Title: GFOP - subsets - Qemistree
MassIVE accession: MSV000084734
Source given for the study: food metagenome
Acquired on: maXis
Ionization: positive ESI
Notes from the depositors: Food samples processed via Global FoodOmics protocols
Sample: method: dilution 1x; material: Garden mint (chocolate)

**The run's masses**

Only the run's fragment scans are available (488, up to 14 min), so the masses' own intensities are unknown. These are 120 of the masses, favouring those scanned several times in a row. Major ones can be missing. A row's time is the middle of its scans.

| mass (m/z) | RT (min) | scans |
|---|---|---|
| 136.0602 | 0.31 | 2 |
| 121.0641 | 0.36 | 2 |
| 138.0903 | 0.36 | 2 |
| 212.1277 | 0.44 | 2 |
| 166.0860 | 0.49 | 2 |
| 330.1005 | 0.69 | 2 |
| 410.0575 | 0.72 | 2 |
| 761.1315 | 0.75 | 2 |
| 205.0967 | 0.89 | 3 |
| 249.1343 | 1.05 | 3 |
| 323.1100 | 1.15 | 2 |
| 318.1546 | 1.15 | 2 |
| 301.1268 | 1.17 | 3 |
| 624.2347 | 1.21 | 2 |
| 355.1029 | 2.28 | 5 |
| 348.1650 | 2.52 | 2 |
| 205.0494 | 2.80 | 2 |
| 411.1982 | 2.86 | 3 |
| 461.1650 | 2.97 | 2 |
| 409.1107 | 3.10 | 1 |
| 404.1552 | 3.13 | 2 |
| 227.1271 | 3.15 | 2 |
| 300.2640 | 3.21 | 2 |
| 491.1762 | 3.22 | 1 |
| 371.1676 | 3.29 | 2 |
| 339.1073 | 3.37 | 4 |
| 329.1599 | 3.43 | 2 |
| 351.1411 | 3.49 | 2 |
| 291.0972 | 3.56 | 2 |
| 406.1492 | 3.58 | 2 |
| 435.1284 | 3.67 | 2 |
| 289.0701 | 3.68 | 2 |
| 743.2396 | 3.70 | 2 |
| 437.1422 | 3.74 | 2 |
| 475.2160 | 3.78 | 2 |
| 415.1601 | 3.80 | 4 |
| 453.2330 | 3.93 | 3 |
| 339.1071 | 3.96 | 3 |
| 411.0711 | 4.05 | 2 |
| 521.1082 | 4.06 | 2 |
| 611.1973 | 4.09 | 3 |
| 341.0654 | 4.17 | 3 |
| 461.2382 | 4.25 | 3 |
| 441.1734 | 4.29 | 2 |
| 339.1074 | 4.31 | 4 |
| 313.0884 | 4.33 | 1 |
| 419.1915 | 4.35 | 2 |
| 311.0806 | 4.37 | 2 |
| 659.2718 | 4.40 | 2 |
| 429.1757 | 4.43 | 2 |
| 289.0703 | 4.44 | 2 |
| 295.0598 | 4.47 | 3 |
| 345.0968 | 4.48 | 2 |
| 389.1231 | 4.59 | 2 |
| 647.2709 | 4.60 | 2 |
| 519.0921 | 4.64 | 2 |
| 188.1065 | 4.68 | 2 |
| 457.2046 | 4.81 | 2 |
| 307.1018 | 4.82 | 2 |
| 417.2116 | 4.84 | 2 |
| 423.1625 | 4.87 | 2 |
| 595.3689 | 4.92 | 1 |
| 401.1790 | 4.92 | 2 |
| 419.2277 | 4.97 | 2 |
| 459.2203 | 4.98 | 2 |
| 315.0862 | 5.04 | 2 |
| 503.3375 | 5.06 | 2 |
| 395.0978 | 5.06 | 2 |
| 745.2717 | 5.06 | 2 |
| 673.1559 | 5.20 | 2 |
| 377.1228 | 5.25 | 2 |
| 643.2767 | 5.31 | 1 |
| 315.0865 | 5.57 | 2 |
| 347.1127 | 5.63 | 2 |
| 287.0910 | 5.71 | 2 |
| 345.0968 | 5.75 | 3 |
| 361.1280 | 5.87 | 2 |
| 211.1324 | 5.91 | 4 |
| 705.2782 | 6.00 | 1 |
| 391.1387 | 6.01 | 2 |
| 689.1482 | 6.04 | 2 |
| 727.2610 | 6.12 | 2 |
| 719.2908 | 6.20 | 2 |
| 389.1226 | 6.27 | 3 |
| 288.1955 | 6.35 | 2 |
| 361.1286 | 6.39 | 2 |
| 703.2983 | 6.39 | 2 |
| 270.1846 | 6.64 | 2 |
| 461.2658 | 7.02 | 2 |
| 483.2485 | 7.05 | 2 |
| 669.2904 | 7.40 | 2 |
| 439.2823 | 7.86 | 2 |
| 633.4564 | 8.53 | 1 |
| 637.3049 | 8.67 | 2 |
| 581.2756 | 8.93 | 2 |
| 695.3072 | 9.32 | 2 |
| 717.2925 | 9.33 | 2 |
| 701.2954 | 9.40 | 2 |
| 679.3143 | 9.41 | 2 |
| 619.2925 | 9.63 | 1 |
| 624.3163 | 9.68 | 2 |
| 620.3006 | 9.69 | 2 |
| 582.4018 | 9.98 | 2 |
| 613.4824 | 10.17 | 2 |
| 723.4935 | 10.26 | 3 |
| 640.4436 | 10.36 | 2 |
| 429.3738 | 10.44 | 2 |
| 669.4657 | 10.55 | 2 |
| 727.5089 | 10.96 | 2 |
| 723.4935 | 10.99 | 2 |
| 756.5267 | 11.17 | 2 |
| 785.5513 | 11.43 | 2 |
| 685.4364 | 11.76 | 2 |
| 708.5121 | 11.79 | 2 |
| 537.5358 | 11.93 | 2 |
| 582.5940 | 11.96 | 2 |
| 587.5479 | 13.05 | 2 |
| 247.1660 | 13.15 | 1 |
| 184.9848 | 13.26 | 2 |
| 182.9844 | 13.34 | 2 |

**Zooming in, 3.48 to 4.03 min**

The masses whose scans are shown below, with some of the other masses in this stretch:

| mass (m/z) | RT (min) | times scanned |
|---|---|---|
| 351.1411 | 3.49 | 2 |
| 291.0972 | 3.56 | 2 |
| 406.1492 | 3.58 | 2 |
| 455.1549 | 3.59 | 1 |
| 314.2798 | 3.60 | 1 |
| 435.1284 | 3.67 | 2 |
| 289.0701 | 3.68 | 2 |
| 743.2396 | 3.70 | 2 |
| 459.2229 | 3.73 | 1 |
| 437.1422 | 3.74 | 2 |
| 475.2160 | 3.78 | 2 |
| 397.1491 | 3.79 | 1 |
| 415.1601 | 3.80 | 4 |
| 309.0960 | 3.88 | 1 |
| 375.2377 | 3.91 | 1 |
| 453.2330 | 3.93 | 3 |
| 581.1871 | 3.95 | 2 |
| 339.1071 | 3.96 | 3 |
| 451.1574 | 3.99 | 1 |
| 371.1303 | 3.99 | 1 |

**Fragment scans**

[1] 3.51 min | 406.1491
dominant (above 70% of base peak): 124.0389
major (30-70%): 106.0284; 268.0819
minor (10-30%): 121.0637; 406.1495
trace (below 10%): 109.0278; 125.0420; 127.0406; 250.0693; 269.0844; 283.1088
C20H24NO8+; most likely C20H23NO8 as [M+H]+. No structure assigned. Class: Organooxygen compounds.
Candidates for C20H23NO8 [M+H]+, with the chance of each:
O=C(OCC1OC(Oc2ccc(CCO)cc2)C(O)C(O)C1O)c1cccnc1 (in silico), p=0.16
O=C(OCC1OC(OCCc2ccc(O)cc2)C(O)C(O)C1O)c1cccnc1 (in silico), p=0.04
none of these, p=0.80
Assigned peaks:
406.1495 C20H24NO8+ (precursor)
268.0819 C12H14NO6+
250.0693 C12H12NO5+
124.0389 C6H6NO2+
121.0637 C8H9O+
109.0278 C6H5O2+
106.0284 C6H4NO+

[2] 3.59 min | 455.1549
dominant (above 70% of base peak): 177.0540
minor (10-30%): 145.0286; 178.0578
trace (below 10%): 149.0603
Ion formula C21H27O11+; adduct and structure open.
Assigned peaks:
177.0540 C10H9O3+
149.0603 C9H9O2+
145.0286 C9H5O2+

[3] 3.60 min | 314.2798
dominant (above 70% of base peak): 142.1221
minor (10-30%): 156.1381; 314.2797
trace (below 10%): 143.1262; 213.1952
C17H36N3O2+; most likely C17H35N3O2 as [M+H]+. No structure assigned.
Assigned peaks:
314.2797 C17H36N3O2+ (precursor)
213.1952 C12H25N2O+
156.1381 C9H18NO+
142.1221 C8H16NO+

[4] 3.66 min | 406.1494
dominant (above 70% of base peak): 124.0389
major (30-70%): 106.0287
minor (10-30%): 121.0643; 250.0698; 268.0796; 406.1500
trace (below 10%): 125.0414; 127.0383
C20H24NO8+; most likely C20H23NO8 as [M+H]+. No structure assigned. Class: Organooxygen compounds.
Candidates for C20H23NO8 [M+H]+, with the chance of each:
O=C(OCC1OC(Oc2ccc(CCO)cc2)C(O)C(O)C1O)c1cccnc1 (in silico), p=0.09
O=C(OCC1OC(OCCc2ccc(O)cc2)C(O)C(O)C1O)c1cccnc1 (in silico), p=0.08
none of these, p=0.83
Assigned peaks:
406.1500 C20H24NO8+ (precursor)
268.0796 C12H14NO6+
250.0698 C12H12NO5+
127.0383 C6H7O3+
124.0389 C6H6NO2+
121.0643 C8H9O+
106.0287 C6H4NO+

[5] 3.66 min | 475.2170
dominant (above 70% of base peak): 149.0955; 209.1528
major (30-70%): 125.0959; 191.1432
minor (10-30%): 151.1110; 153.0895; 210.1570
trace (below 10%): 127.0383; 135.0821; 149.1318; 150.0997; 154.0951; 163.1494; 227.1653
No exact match. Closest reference: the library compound, CC(=O)CCC1=C(C)C(OC2OC(CO)C(O)C(O)C2O)C(O)CC1(C)C ([M+H]+ 389.2170), shifted by +86.0004 (+C3H2O3). 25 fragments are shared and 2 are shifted. That gives C22H34O11 ([M+H]+). The link is tentative.
Assigned peaks:
209.1528 C13H21O2+
191.1432 C13H19O+
153.0895 C9H13O2+
151.1110 C10H15O+
149.1318 C11H17+
149.0955 C10H13O+
127.0383 C6H7O3+
125.0959 C8H13O+

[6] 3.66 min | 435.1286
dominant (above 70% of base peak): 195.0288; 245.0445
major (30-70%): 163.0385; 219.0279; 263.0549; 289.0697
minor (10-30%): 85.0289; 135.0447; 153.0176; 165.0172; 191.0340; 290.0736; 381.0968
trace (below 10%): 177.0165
C21H23O10+; most likely C21H22O10 as [M+H]+. No structure assigned. Class: Flavonoids.
Assigned peaks:
381.0968 C21H17O7+ loss of 3 H2O
289.0697 C15H13O6+
263.0549 C13H11O6+
245.0445 C13H9O5+
219.0279 C11H7O5+
195.0288 C9H7O5+
191.0340 C10H7O4+
177.0165 C9H5O4+
165.0172 C8H5O4+
163.0385 C9H7O3+
153.0176 C7H5O4+
135.0447 C8H7O2+
85.0289 C4H5O2+

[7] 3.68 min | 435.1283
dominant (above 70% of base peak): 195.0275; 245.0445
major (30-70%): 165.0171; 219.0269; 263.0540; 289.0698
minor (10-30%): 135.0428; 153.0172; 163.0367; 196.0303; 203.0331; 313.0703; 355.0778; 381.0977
C21H23O10+; most likely C21H22O10 as [M+H]+. No structure assigned. Class: Flavonoids.
Assigned peaks:
381.0977 C21H17O7+ loss of 3 H2O
355.0778 C19H15O7+
313.0703 C17H13O6+
289.0698 C15H13O6+
263.0540 C13H11O6+
245.0445 C13H9O5+
219.0269 C11H7O5+
203.0331 C11H7O4+
195.0275 C9H7O5+
165.0171 C8H5O4+
153.0172 C7H5O4+
135.0428 C8H7O2+

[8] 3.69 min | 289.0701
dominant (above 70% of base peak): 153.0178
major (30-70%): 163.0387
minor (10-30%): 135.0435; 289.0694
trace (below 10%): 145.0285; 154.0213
Eriodictyol, C15H12O6, [M+H]+, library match (level 2). SMILES Oc1ccc(C2CC(=O)c3c(O)cc(O)cc3O2)cc1O The isomer O=C1c2cc(O)cc(O)c2OCC1c1ccc(O)c(O)c1 fits about as well. Belongs to Phenylpropanoids and polyketides > Flavonoids.
Assigned peaks:
289.0694 C15H13O6+ (precursor)
163.0387 C9H7O3+
153.0178 C7H5O4+
145.0285 C9H5O2+
135.0435 C8H7O2+

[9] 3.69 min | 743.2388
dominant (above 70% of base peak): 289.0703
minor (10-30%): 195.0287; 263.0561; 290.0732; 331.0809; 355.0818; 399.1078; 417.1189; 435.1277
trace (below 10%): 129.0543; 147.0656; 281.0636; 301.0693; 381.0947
C33H43O19+; most likely C33H42O19 as [M+H]+. No structure assigned. Class: Flavonoids.
Assigned peaks:
435.1277 C21H23O10+
417.1189 C21H21O9+
399.1078 C21H19O8+
381.0947 C21H17O7+
355.0818 C19H15O7+
331.0809 C17H15O7+
301.0693 C16H13O6+
289.0703 C15H13O6+
281.0636 C13H13O7+
263.0561 C13H11O6+
195.0287 C9H7O5+
147.0656 C6H11O4+
129.0543 C6H9O3+

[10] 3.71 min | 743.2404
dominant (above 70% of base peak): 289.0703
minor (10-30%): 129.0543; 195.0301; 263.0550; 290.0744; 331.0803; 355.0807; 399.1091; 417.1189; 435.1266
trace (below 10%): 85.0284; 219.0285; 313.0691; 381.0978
C33H43O19+; most likely C33H42O19 as [M+H]+. No structure assigned. Class: Flavonoids.
Assigned peaks:
435.1266 C21H23O10+
417.1189 C21H21O9+
399.1091 C21H19O8+
381.0978 C21H17O7+
355.0807 C19H15O7+
331.0803 C17H15O7+
313.0691 C17H13O6+
289.0703 C15H13O6+
263.0550 C13H11O6+
219.0285 C11H7O5+
129.0543 C6H9O3+
85.0284 C4H5O2+

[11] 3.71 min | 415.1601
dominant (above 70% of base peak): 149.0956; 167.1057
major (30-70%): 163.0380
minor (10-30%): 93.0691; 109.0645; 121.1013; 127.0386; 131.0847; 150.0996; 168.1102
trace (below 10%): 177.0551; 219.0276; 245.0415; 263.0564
Ion formula C19H27O10+; adduct and structure open.
Assigned peaks:
219.0276 C11H7O5+
177.0551 C10H9O3+
167.1057 C10H15O2+
163.0380 C9H7O3+
149.0956 C10H13O+
131.0847 C10H11+
127.0386 C6H7O3+
121.1013 C9H13+
109.0645 C7H9O+
93.0691 C7H9+

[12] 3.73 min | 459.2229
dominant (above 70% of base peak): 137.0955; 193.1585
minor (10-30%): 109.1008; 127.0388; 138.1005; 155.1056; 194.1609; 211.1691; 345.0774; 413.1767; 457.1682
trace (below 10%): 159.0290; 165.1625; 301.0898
C22H35O10+; most likely C22H34O10 as [M+H]+. No structure assigned.
Candidates for C22H34O10 [M+H]+, with the chance of each:
CC1=CC(=O)CC(C)(C)C1CCC(C)OC1OC(COC(=O)CC(=O)O)C(O)C(O)C1O, p=0.30
none of these, p=0.70
Assigned peaks:
413.1767 C20H29O9+ loss of C2H6O
301.0898 C13H17O8+
211.1691 C13H23O2+
193.1585 C13H21O+
165.1625 C12H21+
159.0290 C6H7O5+
155.1056 C9H15O2+
137.0955 C9H13O+
127.0388 C6H7O3+
109.1008 C8H13+

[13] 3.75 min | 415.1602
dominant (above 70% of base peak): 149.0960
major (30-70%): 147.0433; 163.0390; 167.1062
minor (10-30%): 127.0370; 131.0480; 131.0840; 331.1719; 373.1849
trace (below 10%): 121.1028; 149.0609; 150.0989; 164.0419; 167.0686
Best ion formula, uncertain: C19H27O10+.
Assigned peaks:
331.1719 C16H27O7+ loss of C3O3
167.1062 C10H15O2+
167.0686 C9H11O3+
163.0390 C9H7O3+
149.0960 C10H13O+
147.0433 C9H7O2+
131.0840 C10H11+
131.0480 C9H7O+

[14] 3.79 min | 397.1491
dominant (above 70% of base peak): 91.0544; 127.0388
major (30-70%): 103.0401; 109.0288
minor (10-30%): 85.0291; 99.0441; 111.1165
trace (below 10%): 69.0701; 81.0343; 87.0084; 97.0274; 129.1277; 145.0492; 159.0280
Ion formula C19H25O9+; adduct and structure open.
Assigned peaks:
159.0280 C6H7O5+
145.0492 C6H9O4+
129.1277 C8H17O+
127.0388 C6H7O3+
111.1165 C8H15+
109.0288 C6H5O2+
99.0441 C5H7O2+
97.0274 C5H5O2+
91.0544 C7H7+
87.0084 C3H3O3+
85.0291 C4H5O2+
81.0343 C5H5O+
69.0701 C5H9+

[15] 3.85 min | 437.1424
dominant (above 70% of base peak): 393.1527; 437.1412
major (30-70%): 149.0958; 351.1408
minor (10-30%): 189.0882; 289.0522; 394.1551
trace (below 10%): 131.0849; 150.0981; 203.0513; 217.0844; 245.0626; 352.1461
C19H26NaO10+; most likely C19H26O10 as [M+Na]+. No structure assigned.
Assigned peaks:
437.1412 C19H26NaO10+ (precursor)
393.1527 C18H26NaO8+ loss of CO2
351.1408 C16H24NaO7+ loss of C3H2O3
289.0522 C9H14NaO9+
245.0626 C8H14NaO7+
203.0513 C6H12NaO6+
189.0882 C10H14NaO2+
149.0958 C10H13O+
131.0849 C10H11+

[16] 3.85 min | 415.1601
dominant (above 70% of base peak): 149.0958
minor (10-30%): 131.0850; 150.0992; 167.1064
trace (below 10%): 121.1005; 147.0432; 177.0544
Comes out with scan 15, and the two masses fit one molecule, C19H26O10, as [M+Na]+ there and [M+H]+ here. That would make the ion C19H27O10+.
Assigned peaks:
177.0544 C10H9O3+
167.1064 C10H15O2+
149.0958 C10H13O+
147.0432 C9H7O2+
131.0850 C10H11+
121.1005 C9H13+

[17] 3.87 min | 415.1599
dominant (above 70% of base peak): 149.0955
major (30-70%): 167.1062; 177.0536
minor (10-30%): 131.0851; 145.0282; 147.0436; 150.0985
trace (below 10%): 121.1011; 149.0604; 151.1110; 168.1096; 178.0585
Appears at about the same time as scan 15, and together they fit one molecule, C19H26O10, as [M+Na]+ there and [M+H]+ here. That would make the ion C19H27O10+.
Assigned peaks:
177.0536 C10H9O3+
167.1062 C10H15O2+
151.1110 C10H15O+
149.0955 C10H13O+
149.0604 C9H9O2+
147.0436 C9H7O2+
145.0282 C9H5O2+
131.0851 C10H11+
121.1011 C9H13+

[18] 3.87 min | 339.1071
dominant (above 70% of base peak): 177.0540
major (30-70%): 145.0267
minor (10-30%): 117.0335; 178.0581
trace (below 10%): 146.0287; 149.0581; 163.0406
[M+H-H2O]+ of C16H20O9; a weak lead is HY-N2723, COc1cc(C=CC(=O)OCC2OC(O)C(O)C(O)C2O)ccc1O or something close to it. Class: Cinnamic acids and derivatives.
Candidates for C16H20O9 [M+H-H2O]+, with the chance of each:
HY-N2723, COc1cc(C=CC(=O)OCC2OC(O)C(O)C(O)C2O)ccc1O, p=0.19
Feruloyl Hexoside, COc1cc(C=CC(=O)OC2OC(CO)C(O)C(O)C2O)ccc1O, p=0.14
none of these, p=0.67
Assigned peaks:
177.0540 C10H9O3+
149.0581 C9H9O2+
117.0335 C8H5O+

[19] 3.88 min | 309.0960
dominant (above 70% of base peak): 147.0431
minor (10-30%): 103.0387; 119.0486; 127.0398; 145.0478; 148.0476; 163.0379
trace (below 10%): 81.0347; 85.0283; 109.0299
Ion formula C15H17O7+; adduct and structure open. Class: Cinnamic acids and derivatives.
Assigned peaks:
163.0379 C9H7O3+
147.0431 C9H7O2+
127.0398 C6H7O3+
119.0486 C8H7O+
103.0387 C4H7O3+
85.0283 C4H5O2+

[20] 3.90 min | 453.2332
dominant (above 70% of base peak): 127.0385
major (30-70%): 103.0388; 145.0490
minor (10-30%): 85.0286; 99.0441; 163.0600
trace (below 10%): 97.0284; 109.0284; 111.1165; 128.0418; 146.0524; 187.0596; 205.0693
C20H37O11+; most likely C20H36O11 as [M+H]+. No structure assigned.
Assigned peaks:
205.0693 C8H13O6+
187.0596 C8H11O5+
163.0600 C6H11O5+
145.0490 C6H9O4+
127.0385 C6H7O3+
111.1165 C8H15+
109.0284 C6H5O2+
103.0388 C4H7O3+
99.0441 C5H7O2+
97.0284 C5H5O2+
85.0286 C4H5O2+

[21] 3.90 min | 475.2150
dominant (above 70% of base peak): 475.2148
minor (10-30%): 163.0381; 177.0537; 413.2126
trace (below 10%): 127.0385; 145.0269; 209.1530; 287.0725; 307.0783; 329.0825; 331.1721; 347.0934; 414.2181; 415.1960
C22H35O11+; most likely C22H34O11 as [M+H]+. No structure assigned. A better scan would help confirm this.
Assigned peaks:
475.2148 C22H35O11+ (precursor)
415.1960 C20H31O9+ loss of C2H4O2
331.1721 C16H27O7+
209.1530 C13H21O2+
177.0537 C10H9O3+
163.0381 C9H7O3+
145.0269 C9H5O2+
127.0385 C6H7O3+

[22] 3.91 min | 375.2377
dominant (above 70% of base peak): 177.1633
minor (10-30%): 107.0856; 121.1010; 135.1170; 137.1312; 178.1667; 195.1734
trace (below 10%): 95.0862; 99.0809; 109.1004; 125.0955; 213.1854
[M+H]+ of C19H34O7; a weak lead is Tsangane L 3-glucoside, CC1=C(CCC(C)O)C(C)(C)CC(OC2OC(CO)C(O)C(O)C2O)C1 or something close to it. Class: Prenol lipids.
Candidates for C19H34O7 [M+H]+, with the chance of each:
Tsangane L 3-glucoside, CC1=C(CCC(C)O)C(C)(C)CC(OC2OC(CO)C(O)C(O)C2O)C1, p=0.34
CC1=C(CCC(C)OC2OC(CO)C(O)C(O)C2O)C(C)(C)CC(O)C1, p=0.12
none of these, p=0.54
Assigned peaks:
213.1854 C13H25O2+
195.1734 C13H23O+
177.1633 C13H21+
137.1312 C10H17+
135.1170 C10H15+
125.0955 C8H13O+
121.1010 C9H13+
109.1004 C8H13+
107.0856 C8H11+
99.0809 C6H11O+
95.0862 C7H11+

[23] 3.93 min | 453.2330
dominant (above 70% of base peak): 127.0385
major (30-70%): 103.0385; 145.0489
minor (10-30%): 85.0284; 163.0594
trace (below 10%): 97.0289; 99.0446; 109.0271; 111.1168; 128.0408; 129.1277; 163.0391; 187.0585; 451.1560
C20H37O11+; most likely C20H36O11 as [M+H]+. No structure assigned.
Assigned peaks:
187.0585 C8H11O5+
163.0594 C6H11O5+
163.0391 C9H7O3+
145.0489 C6H9O4+
129.1277 C8H17O+
127.0385 C6H7O3+
111.1168 C8H15+
109.0271 C6H5O2+
103.0385 C4H7O3+
99.0446 C5H7O2+
97.0289 C5H5O2+
85.0284 C4H5O2+

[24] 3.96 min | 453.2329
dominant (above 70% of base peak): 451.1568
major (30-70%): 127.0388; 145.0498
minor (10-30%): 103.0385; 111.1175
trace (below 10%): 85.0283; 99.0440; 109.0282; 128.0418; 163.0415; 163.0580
C20H37O11+; most likely C20H36O11 as [M+H]+. No structure assigned.
Assigned peaks:
145.0498 C6H9O4+
127.0388 C6H7O3+
111.1175 C8H15+
109.0282 C6H5O2+
103.0385 C4H7O3+
99.0440 C5H7O2+
85.0283 C4H5O2+

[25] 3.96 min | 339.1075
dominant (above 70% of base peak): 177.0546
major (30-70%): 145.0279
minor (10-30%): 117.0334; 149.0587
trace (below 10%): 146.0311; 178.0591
Ion formula C16H19O8+; adduct and structure open. Class: Cinnamic acids and derivatives.
Assigned peaks:
177.0546 C10H9O3+
149.0587 C9H9O2+
145.0279 C9H5O2+
117.0334 C8H5O+

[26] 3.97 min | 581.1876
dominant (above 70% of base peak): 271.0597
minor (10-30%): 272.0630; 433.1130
Best ion formula, uncertain: C27H33O14+.
Assigned peaks:
433.1130 C21H21O10+
271.0597 C15H11O5+

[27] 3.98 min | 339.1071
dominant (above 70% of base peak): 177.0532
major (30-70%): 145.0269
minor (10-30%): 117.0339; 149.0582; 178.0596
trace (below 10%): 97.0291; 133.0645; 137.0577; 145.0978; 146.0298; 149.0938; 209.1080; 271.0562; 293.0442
Ion formula C16H19O8+; adduct and structure open. Class: Cinnamic acids and derivatives.
Assigned peaks:
177.0532 C10H9O3+
149.0582 C9H9O2+
145.0269 C9H5O2+
133.0645 C9H9O+
117.0339 C8H5O+
97.0291 C5H5O2+

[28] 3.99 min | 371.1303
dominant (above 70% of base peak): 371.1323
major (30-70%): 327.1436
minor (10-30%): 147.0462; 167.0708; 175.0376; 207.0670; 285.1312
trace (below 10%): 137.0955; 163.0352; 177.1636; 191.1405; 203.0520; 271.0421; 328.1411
C15H24NaO9+; most likely C15H24O9 as [M+Na]+. No structure assigned. A better scan would help confirm this.
Candidates for C15H24O9 [M+Na]+, with the chance of each:
CCC=CCCOC1OC(COC(=O)CC(=O)O)C(O)C(O)C1O, p=0.37
none of these, p=0.63
Assigned peaks:
371.1323 C15H24NaO9+ (precursor)
285.1312 C12H22NaO6+ loss of C3H2O3
271.0421 C9H12NaO8+
203.0520 C6H12NaO6+
191.1405 C11H20NaO+
175.0376 C10H7O3+
167.0708 C9H11O3+
163.0352 C7H8NaO3+
137.0955 C9H13O+

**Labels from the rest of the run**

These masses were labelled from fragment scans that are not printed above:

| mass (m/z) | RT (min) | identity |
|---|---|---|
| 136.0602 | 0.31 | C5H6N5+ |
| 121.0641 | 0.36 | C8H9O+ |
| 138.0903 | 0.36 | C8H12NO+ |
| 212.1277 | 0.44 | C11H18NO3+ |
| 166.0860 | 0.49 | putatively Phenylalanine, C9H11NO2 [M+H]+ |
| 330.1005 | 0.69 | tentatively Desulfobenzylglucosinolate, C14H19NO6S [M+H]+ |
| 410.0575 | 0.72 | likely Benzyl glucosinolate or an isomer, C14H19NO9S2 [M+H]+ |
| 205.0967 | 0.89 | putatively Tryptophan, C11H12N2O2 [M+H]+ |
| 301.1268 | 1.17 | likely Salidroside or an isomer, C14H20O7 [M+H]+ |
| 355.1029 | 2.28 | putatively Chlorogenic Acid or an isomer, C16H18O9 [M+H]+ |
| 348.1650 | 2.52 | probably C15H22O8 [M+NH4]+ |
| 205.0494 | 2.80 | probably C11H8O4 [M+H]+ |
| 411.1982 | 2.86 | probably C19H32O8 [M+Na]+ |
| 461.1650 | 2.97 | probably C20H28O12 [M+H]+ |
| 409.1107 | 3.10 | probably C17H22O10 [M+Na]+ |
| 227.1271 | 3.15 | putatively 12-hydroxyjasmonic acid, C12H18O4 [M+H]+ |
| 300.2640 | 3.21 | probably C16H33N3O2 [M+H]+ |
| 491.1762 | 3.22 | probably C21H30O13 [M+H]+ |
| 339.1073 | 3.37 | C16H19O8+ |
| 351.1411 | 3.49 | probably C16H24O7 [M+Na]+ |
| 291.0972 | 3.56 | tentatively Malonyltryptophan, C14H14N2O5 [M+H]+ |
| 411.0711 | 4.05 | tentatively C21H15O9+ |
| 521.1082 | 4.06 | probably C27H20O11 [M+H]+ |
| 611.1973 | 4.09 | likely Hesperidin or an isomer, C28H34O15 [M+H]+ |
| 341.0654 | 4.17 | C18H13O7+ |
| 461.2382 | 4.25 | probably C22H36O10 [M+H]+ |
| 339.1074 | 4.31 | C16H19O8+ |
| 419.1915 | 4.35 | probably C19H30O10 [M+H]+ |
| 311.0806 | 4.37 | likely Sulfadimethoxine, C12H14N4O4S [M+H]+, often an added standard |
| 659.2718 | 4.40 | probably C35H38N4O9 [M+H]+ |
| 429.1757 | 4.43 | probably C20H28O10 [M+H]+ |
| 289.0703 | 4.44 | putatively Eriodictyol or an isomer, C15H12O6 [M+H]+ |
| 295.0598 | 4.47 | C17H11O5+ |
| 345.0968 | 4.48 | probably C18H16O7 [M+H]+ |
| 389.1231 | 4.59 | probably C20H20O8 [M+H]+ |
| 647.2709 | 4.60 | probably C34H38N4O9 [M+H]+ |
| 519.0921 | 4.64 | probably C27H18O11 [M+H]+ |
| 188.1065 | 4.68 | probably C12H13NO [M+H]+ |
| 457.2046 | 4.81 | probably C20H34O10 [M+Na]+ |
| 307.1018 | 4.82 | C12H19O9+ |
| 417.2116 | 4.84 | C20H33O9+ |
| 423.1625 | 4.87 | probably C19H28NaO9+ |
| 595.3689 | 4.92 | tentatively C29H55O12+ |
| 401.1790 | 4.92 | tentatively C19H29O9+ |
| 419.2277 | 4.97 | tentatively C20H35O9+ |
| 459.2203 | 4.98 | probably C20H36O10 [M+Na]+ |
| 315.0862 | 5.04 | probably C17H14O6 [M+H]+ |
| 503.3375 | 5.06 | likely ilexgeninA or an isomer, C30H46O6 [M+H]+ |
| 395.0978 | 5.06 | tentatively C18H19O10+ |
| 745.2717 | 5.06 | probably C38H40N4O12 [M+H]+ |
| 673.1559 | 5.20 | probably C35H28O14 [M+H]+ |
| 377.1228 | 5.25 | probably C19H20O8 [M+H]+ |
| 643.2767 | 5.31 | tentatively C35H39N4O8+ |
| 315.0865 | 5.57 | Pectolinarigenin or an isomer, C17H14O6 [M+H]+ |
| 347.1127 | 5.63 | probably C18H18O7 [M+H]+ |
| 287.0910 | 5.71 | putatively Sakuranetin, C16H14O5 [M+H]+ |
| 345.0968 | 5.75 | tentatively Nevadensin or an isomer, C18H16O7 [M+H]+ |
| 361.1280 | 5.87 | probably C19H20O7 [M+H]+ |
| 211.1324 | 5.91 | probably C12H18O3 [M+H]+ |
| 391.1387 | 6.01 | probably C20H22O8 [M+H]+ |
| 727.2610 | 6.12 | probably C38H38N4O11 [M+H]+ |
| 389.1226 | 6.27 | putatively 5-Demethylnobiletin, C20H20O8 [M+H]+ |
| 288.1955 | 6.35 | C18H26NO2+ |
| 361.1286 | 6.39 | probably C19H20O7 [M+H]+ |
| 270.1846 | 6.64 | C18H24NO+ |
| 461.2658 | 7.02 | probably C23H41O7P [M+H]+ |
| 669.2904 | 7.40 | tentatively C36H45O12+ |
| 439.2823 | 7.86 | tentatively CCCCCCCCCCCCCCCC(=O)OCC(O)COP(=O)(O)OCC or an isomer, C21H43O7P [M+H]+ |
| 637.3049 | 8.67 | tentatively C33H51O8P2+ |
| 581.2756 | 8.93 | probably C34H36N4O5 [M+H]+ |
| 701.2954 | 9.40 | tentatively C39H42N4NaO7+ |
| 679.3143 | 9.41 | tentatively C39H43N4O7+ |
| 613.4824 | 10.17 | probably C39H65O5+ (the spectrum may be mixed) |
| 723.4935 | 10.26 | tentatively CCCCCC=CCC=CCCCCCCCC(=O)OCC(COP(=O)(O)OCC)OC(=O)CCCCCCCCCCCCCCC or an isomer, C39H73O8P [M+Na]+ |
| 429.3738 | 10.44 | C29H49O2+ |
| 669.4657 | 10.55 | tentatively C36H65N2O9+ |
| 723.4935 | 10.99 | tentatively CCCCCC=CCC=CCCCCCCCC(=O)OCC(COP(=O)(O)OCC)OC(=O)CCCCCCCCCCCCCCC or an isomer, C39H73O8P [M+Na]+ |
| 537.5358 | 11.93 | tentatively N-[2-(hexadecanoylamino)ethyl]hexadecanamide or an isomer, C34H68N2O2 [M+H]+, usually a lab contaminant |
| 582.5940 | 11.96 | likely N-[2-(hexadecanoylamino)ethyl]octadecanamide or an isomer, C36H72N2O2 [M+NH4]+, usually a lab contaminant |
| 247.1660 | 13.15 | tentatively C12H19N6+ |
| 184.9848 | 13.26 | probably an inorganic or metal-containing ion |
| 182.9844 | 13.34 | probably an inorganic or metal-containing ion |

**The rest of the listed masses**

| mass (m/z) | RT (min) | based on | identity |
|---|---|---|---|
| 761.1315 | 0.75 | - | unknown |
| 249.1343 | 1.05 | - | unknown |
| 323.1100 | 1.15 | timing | probably [M+Na]+ of the molecule that gives 301.1268 (likely Salidroside or an isomer) |
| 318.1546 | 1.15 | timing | probably [M+NH4]+ of the molecule that gives 301.1268 (likely Salidroside or an isomer) |
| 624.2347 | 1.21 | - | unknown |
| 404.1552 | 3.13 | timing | probably [M+NH4]+ of the molecule that gives 409.1107 (C17H22O10) |
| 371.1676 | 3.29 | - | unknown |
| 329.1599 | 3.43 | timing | probably [M+H]+ of the molecule that gives 351.1411 (C16H24O7) |
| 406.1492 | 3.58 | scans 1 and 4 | probably C20H23NO8 [M+H]+ |
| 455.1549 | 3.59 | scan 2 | C21H27O11+ |
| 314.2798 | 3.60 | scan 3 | probably C17H35N3O2 [M+H]+ |
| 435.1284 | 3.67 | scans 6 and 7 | probably C21H22O10 [M+H]+ |
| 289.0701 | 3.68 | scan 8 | putatively Eriodictyol or an isomer, C15H12O6 [M+H]+ |
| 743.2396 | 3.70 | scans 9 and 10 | probably C33H42O19 [M+H]+ |
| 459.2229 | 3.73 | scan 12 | probably C22H34O10 [M+H]+ |
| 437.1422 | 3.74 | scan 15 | probably C19H26O10 [M+Na]+ |
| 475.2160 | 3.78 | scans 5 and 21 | probably C22H34O11 [M+H]+ |
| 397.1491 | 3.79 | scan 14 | C19H25O9+ |
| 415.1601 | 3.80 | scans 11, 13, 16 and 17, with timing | probably [M+H]+ of the molecule that gives 437.1422 (C19H26O10) |
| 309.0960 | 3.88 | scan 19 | C15H17O7+ |
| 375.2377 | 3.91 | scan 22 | tentatively Tsangane L 3-glucoside or an isomer, C19H34O7 [M+H]+ |
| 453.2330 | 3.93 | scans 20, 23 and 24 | probably C20H36O11 [M+H]+ |
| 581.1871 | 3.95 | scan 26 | tentatively C27H33O14+ |
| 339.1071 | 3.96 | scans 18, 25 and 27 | tentatively HY-N2723 or an isomer, C16H20O9 [M+H-H2O]+ |
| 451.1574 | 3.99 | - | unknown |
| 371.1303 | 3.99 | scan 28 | probably C15H24O9 [M+Na]+ |
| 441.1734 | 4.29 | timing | probably [M+Na]+ of the molecule that gives 419.1915 (C19H30O10) |
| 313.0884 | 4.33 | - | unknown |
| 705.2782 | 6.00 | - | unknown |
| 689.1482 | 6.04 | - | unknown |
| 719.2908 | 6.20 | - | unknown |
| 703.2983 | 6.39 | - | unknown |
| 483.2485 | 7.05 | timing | probably [M+Na]+ of the molecule that gives 461.2658 (C23H41O7P) |
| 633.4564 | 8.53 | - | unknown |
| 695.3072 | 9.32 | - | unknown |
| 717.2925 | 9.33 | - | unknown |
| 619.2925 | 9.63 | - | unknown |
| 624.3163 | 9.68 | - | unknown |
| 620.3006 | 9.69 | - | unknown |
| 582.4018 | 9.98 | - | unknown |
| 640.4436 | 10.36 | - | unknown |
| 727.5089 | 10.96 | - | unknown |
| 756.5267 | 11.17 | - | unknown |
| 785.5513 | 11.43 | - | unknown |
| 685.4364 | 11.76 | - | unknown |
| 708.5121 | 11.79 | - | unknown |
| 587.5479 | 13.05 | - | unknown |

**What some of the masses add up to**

- At 1.17 min, 3 masses probably come from one molecule, likely Salidroside or an isomer (C14H20O7): 301.1268 [M+H]+, 323.1100 [M+Na]+ and 318.1546 [M+NH4]+.
- At 3.10 min, 2 masses probably come from one molecule, C17H22O10: 409.1107 [M+Na]+ and 404.1552 [M+NH4]+.
- At 3.49 min, 2 masses probably come from one molecule, C16H24O7: 351.1411 [M+Na]+ and 329.1599 [M+H]+.
- At 3.74 min, 2 masses probably come from one molecule, C19H26O10: 437.1422 [M+Na]+ and 415.1601 [M+H]+.
- At 4.35 min, 2 masses probably come from one molecule, C19H30O10: 419.1915 [M+H]+ and 441.1734 [M+Na]+.
- At 7.02 min, 2 masses probably come from one molecule, C23H41O7P: 461.2658 [M+H]+ and 483.2485 [M+Na]+.